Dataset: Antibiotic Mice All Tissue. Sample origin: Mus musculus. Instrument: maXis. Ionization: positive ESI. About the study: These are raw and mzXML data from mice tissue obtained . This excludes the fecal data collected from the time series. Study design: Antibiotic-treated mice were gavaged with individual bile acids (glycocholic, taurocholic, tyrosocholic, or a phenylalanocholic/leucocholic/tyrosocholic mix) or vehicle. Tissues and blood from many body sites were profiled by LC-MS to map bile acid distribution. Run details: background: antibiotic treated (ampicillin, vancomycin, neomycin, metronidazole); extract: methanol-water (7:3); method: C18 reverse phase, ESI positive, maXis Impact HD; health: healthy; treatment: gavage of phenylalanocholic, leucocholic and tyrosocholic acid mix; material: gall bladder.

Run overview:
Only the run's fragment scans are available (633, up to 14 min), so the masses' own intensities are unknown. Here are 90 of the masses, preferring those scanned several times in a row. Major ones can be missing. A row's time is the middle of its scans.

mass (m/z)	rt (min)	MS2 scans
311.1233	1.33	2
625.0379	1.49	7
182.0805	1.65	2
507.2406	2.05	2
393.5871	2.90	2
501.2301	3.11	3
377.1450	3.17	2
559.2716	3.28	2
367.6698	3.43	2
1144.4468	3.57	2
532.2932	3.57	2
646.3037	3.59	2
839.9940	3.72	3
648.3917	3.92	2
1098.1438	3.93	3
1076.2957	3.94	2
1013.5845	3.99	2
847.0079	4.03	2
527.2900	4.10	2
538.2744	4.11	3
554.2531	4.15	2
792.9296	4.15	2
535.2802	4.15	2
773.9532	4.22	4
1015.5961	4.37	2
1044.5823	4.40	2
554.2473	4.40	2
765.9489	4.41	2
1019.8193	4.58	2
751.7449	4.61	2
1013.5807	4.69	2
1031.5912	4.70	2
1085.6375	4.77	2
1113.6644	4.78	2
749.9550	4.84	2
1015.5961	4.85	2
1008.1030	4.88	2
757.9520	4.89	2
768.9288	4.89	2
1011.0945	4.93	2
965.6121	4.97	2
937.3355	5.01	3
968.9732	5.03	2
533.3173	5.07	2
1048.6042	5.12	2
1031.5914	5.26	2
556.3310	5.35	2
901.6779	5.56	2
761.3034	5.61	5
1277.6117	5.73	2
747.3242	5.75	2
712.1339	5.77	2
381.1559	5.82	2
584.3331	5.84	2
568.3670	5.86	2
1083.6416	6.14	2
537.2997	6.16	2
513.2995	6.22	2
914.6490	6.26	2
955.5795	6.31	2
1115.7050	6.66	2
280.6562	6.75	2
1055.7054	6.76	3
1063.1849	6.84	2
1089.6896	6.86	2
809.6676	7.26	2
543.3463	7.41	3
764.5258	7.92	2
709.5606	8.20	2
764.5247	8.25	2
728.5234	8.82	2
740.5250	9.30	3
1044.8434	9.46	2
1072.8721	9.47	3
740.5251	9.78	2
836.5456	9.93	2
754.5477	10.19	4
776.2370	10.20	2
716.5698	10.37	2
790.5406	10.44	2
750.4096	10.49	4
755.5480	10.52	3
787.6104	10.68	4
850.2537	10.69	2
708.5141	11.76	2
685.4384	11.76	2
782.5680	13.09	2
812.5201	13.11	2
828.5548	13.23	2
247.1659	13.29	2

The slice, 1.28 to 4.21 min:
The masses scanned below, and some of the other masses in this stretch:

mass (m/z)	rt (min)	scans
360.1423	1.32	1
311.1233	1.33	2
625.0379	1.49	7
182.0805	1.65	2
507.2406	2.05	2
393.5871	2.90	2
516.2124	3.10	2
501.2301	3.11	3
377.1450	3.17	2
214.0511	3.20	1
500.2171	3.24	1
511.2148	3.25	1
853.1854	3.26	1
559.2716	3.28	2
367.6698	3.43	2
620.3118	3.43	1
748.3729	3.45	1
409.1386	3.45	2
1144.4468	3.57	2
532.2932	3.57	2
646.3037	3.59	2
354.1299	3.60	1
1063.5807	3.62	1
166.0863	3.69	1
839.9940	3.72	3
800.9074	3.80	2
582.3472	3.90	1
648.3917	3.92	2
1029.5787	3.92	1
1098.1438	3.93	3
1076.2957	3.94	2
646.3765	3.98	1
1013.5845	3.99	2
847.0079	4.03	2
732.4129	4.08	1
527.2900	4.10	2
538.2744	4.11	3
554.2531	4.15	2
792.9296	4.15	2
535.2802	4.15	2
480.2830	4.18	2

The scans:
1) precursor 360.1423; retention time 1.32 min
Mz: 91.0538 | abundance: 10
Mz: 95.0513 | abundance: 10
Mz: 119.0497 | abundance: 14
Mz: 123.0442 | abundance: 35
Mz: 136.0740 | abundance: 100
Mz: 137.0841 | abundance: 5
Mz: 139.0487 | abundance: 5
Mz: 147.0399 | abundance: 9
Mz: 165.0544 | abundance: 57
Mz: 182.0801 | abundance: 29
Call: Ion formula probably C19H22NO6+. Estimated probability 0.53. Class: Carboxylic acids and derivatives.
Fragment ions:
  m/z 182.0801 C9H12NO3+
  m/z 165.0544 C9H9O3+
  m/z 136.0740 C8H10NO+
  m/z 123.0442 C7H7O2+
  m/z 119.0497 C8H7O+
  m/z 91.0538 C7H7+

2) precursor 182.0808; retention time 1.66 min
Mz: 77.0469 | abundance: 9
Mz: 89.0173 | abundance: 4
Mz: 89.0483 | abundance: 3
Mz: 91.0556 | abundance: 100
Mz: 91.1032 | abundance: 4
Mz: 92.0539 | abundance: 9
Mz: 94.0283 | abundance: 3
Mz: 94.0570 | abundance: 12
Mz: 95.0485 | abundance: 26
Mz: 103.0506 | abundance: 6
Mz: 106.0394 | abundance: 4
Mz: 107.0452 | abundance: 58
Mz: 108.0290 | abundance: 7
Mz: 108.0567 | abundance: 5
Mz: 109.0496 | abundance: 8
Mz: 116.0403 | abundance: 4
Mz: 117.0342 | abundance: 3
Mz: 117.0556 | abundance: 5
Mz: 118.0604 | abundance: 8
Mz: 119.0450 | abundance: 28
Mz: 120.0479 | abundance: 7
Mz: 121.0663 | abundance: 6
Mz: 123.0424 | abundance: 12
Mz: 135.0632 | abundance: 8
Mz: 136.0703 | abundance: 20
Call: The ion is C9H12NO3+. A better scan would help confirm this.

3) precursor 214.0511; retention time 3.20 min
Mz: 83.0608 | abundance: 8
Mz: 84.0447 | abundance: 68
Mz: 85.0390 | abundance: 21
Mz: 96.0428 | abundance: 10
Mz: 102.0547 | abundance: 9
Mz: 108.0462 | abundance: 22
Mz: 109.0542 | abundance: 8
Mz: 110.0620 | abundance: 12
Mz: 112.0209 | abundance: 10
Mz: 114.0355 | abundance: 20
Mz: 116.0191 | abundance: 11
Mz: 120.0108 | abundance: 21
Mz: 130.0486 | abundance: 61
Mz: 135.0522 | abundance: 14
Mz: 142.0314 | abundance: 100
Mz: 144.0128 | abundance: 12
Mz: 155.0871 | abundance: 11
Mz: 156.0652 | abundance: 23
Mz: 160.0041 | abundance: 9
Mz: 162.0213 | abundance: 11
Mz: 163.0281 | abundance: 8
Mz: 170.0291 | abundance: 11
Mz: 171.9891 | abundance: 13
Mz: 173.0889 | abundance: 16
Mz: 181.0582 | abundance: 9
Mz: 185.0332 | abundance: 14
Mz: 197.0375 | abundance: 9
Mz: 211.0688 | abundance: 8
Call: Small ions: 102.0547 C4H8NO2+, 83.0608 C4H7N2+.

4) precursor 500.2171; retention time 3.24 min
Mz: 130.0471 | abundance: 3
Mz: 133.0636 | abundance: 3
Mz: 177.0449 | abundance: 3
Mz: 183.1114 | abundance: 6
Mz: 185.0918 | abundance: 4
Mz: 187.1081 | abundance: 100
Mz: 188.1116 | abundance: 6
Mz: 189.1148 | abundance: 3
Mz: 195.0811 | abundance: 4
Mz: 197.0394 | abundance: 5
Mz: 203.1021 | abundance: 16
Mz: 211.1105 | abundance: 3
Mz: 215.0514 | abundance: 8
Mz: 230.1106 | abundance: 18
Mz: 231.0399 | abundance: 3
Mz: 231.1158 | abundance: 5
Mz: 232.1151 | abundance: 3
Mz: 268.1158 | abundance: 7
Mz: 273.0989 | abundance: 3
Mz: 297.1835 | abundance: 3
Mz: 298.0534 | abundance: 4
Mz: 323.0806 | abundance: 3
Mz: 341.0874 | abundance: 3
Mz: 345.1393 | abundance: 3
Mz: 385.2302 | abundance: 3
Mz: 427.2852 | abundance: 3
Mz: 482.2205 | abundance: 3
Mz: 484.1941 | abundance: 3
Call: C19H35N5NaO7S+; most likely C19H35N5O7S as [M+Na]+. No structure assigned. This ion alone may not settle the call. Estimated probability 0.71.

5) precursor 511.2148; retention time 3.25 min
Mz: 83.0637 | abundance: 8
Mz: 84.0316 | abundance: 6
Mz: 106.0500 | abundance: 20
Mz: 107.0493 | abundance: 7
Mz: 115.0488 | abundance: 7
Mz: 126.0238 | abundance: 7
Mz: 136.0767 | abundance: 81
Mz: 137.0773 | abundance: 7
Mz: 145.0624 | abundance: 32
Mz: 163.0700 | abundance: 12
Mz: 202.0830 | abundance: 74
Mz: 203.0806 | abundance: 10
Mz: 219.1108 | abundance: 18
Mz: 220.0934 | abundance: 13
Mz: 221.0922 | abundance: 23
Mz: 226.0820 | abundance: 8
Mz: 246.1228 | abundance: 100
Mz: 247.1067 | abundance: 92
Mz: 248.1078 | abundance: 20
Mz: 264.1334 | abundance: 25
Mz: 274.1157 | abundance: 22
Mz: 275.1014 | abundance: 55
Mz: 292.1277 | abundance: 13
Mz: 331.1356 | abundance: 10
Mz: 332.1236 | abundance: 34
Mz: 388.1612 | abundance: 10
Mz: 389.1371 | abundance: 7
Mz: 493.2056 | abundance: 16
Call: Neutral losses: H2O to 493.2056. Small ions: 136.0767 C8H10NO+, 115.0488 C4H7N2O2+, 106.0500 C3H8NO3+. Often a marker: 136.0767 (tyrosine immonium); isomers are possible. Candidate ion formulas, none certain: C21H31N6O9+ 0.12.

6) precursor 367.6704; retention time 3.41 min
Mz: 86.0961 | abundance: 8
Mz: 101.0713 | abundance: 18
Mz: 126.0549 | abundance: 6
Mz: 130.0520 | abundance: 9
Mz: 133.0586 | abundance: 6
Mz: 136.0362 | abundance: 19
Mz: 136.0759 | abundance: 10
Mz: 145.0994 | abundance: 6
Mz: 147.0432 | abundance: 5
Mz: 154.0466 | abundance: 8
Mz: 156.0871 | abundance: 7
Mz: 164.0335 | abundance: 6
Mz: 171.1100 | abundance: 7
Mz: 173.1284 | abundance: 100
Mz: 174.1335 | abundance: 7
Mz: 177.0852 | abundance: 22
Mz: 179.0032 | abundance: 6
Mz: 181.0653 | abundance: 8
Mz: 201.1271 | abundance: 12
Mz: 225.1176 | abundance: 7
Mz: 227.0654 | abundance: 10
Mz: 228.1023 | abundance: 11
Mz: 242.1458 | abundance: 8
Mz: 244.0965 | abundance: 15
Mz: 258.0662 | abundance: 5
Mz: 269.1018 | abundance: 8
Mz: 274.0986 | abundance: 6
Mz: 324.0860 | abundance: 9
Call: Small ions: 101.0713 C4H9N2O+, 86.0961 C5H12N+.

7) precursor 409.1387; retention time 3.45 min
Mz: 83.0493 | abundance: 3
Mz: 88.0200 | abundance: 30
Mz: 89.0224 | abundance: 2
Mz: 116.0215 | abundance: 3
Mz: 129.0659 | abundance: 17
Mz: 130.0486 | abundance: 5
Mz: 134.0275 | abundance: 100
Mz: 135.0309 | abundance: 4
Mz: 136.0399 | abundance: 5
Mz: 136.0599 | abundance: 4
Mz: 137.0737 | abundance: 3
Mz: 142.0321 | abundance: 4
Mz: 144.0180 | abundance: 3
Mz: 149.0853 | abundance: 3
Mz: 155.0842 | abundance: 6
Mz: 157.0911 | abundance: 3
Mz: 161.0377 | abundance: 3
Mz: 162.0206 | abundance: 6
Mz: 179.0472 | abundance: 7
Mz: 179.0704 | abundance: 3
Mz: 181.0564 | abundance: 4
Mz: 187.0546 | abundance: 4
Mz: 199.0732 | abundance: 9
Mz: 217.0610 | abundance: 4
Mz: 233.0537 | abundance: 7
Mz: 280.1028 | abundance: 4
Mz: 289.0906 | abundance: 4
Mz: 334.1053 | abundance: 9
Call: Candidate ion formulas, none certain: C20H20F3N2O4+ 0.38.

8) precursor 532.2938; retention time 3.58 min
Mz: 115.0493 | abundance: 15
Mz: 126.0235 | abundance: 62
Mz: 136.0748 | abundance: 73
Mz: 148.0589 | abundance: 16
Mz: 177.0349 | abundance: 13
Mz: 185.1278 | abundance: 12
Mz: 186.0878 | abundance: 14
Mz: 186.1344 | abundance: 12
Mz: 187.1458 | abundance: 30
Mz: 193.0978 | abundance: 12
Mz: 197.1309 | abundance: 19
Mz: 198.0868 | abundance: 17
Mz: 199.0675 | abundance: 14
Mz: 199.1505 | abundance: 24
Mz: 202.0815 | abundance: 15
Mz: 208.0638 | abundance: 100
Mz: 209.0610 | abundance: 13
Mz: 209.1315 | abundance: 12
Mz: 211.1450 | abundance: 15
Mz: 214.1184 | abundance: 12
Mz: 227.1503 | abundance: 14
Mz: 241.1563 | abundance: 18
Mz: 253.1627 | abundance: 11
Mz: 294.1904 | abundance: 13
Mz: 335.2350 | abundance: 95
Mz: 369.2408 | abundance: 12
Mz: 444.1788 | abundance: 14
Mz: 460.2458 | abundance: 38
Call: Ion formula probably C26H46NO8S+. Estimated probability 0.74. Class: Steroids and steroid derivatives.
Ranked candidates for C26H45NO8S [M+H]+:
  CC(CCC(=O)NCCS(=O)(=O)O)C1CCC2C3C(O)CC4C(O)C(O)CCC4(C)C3CC(O)C12C, p=0.16
  CCC12CCC(O)CC1C(O)C(O)C1C3CCC(C(C)CCC(=O)NCCS(=O)(=O)O)C3C(O)CC12, p=0.11
  CC(CCC(=O)NCCS(=O)(=O)O)C1CCC2C3C(O)C(O)C4CC(O)CCC4(C)C3CC(O)C12C (in silico), p=0.04
  something else, p=0.69
Fragment ions:
  m/z 369.2408 C24H33O3+
  m/z 335.2350 C24H31O+
  m/z 241.1563 C17H21O+
  m/z 209.1315 C16H17+
  m/z 208.0638 C7H14NO4S+
  m/z 199.1505 C12H23S+
  m/z 197.1309 C15H17+
  m/z 148.0589 C5H10NO4+
  m/z 136.0748 C8H10NO+

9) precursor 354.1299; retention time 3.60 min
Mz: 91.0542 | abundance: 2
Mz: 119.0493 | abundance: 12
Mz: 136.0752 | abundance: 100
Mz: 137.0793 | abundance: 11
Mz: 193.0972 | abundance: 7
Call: C15H20N3O7+; most likely C15H19N3O7 as [M+H]+. No structure assigned. Estimated probability 0.95.
Ranked candidates for C15H19N3O7 [M+H]+:
  Gly-Tyr-Asp, NCC(=O)NC(Cc1ccc(O)cc1)C(=O)NC(CC(=O)O)C(=O)O, p=0.50
  something else, p=0.50
Fragment ions:
  m/z 193.0972 C10H13N2O2+
  m/z 136.0752 C8H10NO+
  m/z 119.0493 C8H7O+

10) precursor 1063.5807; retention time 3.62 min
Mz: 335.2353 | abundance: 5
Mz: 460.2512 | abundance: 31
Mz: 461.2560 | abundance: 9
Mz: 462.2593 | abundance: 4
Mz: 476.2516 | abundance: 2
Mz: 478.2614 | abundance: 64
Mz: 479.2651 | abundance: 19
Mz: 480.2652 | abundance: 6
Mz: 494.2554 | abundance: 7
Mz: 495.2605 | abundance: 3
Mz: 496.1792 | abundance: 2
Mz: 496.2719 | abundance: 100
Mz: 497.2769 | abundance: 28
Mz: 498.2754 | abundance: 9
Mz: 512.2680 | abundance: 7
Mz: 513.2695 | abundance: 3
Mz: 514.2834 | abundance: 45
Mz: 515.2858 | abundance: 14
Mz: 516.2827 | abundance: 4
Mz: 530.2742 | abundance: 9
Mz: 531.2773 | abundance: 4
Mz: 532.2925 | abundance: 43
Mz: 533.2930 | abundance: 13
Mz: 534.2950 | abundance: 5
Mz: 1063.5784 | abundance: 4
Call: The ion is C52H91N2O16S2+. Estimated probability 0.94. Class: Steroids and steroid derivatives.

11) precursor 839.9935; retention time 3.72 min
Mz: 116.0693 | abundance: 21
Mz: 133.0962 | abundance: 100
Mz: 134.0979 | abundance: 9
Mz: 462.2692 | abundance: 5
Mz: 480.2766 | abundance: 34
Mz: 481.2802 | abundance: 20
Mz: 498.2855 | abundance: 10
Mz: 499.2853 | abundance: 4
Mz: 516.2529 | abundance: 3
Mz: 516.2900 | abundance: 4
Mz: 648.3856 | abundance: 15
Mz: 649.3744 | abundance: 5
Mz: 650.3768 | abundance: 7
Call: Small ions: 133.0962 C5H13N2O2+, 116.0693 C5H10NO2+.

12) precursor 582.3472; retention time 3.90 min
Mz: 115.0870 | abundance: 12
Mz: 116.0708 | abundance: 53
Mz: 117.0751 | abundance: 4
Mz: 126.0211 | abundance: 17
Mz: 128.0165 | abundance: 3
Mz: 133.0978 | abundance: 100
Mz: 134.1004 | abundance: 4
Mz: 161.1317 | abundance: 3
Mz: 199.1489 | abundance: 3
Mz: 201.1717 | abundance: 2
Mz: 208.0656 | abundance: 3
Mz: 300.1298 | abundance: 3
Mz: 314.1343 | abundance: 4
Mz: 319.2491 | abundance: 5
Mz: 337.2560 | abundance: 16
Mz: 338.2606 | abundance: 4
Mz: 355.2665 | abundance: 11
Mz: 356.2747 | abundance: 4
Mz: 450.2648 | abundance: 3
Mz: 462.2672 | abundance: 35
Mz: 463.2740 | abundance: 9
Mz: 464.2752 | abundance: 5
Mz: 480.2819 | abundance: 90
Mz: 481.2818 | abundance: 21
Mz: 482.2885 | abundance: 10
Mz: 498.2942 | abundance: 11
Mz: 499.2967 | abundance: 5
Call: Small ions: 116.0708 C5H10NO2+, 115.0870 C5H11N2O+.

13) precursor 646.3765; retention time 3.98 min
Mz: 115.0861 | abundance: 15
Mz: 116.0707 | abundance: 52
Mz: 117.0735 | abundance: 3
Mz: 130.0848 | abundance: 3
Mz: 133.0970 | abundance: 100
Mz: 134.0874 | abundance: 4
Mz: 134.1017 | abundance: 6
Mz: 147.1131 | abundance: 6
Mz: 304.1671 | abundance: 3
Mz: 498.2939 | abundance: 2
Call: Small ions: 116.0707 C5H10NO2+, 115.0861 C5H11N2O+.

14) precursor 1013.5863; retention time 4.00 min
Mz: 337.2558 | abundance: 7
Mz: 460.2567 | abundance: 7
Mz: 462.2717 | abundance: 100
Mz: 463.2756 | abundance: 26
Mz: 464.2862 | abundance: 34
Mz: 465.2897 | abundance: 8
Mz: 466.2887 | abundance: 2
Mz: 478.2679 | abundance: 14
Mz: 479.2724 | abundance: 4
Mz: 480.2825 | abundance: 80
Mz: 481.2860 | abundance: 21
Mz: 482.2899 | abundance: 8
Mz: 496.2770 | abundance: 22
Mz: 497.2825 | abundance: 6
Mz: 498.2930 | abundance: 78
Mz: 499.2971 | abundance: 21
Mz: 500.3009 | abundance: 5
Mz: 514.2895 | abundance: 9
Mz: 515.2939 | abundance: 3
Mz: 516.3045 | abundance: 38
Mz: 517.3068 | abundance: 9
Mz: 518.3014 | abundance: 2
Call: Ion formula probably C52H89N2O13S2+. This ion alone may not settle the call. Estimated probability 0.72.

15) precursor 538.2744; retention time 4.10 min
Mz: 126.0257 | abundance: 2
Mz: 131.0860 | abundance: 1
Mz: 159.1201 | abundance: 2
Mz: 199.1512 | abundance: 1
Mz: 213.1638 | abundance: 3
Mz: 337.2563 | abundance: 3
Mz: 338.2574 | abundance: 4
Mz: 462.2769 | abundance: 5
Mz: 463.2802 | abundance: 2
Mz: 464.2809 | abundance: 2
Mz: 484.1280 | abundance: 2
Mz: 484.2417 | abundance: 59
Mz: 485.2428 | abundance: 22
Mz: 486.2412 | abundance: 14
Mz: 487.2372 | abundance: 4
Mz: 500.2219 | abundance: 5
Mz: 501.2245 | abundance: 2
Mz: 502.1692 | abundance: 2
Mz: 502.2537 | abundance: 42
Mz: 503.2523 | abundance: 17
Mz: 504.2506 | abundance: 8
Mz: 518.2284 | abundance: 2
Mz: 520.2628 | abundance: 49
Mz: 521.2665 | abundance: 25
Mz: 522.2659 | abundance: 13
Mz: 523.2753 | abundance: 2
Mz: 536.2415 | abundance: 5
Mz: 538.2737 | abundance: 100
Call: Neutral losses: H2O to 520.2628, 2 H2O to 502.2537, 3 H2O to 484.2417.

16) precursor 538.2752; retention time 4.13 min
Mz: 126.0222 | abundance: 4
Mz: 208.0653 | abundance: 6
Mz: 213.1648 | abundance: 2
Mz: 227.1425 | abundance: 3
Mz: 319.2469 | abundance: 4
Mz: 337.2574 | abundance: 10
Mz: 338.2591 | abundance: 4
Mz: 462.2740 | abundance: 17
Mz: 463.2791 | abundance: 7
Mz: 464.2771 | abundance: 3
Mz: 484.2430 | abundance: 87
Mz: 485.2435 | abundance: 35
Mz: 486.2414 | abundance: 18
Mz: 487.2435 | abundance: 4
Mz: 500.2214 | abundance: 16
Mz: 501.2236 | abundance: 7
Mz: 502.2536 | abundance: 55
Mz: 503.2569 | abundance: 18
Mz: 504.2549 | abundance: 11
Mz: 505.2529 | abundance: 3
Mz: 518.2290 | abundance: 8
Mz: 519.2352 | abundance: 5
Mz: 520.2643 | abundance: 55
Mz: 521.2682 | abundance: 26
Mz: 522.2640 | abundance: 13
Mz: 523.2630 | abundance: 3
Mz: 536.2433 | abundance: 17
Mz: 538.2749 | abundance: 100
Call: Neutral losses: H2O to 520.2643, 2 H2O to 502.2536, 3 H2O to 484.2430.

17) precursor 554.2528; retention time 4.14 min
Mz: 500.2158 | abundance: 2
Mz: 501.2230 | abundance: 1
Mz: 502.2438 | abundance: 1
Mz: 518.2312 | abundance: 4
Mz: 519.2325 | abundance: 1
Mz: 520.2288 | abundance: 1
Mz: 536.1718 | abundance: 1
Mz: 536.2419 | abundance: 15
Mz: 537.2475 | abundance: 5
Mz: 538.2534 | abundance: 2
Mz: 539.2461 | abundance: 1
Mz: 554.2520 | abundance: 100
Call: Ion formula probably C26H45KNO7S+. This ion alone may not settle the call. Estimated probability 0.64.
Fragment ions:
  m/z 554.2520 C26H45KNO7S+ precursor
  m/z 536.2419 C26H43KNO6S+ (H2O lost)
  m/z 518.2312 C26H41KNO5S+ (2 H2O lost)
  m/z 501.2230 C23H42KO7S+ (C3H3N lost)

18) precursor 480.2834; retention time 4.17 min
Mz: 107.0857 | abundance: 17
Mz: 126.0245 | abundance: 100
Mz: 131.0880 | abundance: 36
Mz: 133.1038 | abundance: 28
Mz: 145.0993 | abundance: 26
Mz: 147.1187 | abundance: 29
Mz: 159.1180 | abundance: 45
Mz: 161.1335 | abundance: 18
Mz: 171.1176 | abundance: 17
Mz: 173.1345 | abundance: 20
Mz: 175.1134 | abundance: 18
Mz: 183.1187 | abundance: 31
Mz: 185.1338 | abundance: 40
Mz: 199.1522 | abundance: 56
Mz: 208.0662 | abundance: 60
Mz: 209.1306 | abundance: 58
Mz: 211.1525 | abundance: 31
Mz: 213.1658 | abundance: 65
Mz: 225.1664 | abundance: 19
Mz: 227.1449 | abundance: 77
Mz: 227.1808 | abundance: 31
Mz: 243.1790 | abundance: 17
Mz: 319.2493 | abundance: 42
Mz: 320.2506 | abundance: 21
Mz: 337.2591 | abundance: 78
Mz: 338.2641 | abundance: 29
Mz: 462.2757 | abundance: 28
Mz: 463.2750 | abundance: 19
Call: Small ions: 171.1176 C13H15+, 107.0857 C8H11+.

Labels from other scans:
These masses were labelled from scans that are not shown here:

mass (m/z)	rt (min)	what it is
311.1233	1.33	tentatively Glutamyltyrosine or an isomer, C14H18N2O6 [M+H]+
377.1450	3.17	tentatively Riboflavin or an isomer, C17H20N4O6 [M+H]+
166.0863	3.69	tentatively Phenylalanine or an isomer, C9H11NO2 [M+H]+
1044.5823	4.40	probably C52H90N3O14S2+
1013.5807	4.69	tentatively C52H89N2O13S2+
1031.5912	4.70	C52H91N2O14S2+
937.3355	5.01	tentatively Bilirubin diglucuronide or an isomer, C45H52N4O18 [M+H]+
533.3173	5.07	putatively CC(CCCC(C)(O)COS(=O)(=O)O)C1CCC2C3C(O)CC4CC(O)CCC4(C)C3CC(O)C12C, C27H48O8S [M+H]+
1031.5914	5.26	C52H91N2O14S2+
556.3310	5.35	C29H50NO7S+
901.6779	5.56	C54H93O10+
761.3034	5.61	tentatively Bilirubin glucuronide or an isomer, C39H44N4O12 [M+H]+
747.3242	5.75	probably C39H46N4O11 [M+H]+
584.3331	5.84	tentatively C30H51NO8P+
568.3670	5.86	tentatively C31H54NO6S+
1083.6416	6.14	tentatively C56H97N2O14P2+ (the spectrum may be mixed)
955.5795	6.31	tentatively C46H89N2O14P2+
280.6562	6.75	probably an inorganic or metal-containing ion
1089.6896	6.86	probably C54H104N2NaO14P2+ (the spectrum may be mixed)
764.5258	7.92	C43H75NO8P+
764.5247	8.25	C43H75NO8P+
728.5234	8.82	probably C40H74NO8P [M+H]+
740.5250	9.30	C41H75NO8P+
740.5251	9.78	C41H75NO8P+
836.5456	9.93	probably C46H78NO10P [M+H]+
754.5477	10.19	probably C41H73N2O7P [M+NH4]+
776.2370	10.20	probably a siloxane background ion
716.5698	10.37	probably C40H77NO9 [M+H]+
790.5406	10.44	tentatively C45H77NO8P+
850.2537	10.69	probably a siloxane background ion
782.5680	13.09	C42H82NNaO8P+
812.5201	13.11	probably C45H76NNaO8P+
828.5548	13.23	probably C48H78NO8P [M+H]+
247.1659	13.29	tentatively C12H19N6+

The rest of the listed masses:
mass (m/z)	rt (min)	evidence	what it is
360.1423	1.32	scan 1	tentatively C19H22NO6+
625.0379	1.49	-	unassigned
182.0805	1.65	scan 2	probably C9H12NO3+
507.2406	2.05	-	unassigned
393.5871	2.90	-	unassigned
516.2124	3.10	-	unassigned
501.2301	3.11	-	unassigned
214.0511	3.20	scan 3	unassigned
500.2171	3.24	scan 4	probably C19H35N5O7S [M+Na]+
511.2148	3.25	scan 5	unassigned
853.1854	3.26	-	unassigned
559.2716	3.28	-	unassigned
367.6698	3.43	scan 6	unassigned
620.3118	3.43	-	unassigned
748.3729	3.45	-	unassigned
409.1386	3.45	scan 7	unassigned
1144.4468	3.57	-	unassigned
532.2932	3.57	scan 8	tentatively C26H46NO8S+
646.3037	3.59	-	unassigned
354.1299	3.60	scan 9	probably C15H19N3O7 [M+H]+
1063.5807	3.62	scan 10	C52H91N2O16S2+
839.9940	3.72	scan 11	unassigned
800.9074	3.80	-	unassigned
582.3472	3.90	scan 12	unassigned
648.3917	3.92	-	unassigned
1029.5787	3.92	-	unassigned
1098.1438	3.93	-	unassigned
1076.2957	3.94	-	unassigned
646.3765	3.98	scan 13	unassigned
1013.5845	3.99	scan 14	tentatively C52H89N2O13S2+
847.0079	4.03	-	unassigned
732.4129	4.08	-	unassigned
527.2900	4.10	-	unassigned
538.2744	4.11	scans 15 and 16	unassigned
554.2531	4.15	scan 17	tentatively C26H45KNO7S+
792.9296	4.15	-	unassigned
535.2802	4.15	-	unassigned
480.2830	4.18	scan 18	unassigned
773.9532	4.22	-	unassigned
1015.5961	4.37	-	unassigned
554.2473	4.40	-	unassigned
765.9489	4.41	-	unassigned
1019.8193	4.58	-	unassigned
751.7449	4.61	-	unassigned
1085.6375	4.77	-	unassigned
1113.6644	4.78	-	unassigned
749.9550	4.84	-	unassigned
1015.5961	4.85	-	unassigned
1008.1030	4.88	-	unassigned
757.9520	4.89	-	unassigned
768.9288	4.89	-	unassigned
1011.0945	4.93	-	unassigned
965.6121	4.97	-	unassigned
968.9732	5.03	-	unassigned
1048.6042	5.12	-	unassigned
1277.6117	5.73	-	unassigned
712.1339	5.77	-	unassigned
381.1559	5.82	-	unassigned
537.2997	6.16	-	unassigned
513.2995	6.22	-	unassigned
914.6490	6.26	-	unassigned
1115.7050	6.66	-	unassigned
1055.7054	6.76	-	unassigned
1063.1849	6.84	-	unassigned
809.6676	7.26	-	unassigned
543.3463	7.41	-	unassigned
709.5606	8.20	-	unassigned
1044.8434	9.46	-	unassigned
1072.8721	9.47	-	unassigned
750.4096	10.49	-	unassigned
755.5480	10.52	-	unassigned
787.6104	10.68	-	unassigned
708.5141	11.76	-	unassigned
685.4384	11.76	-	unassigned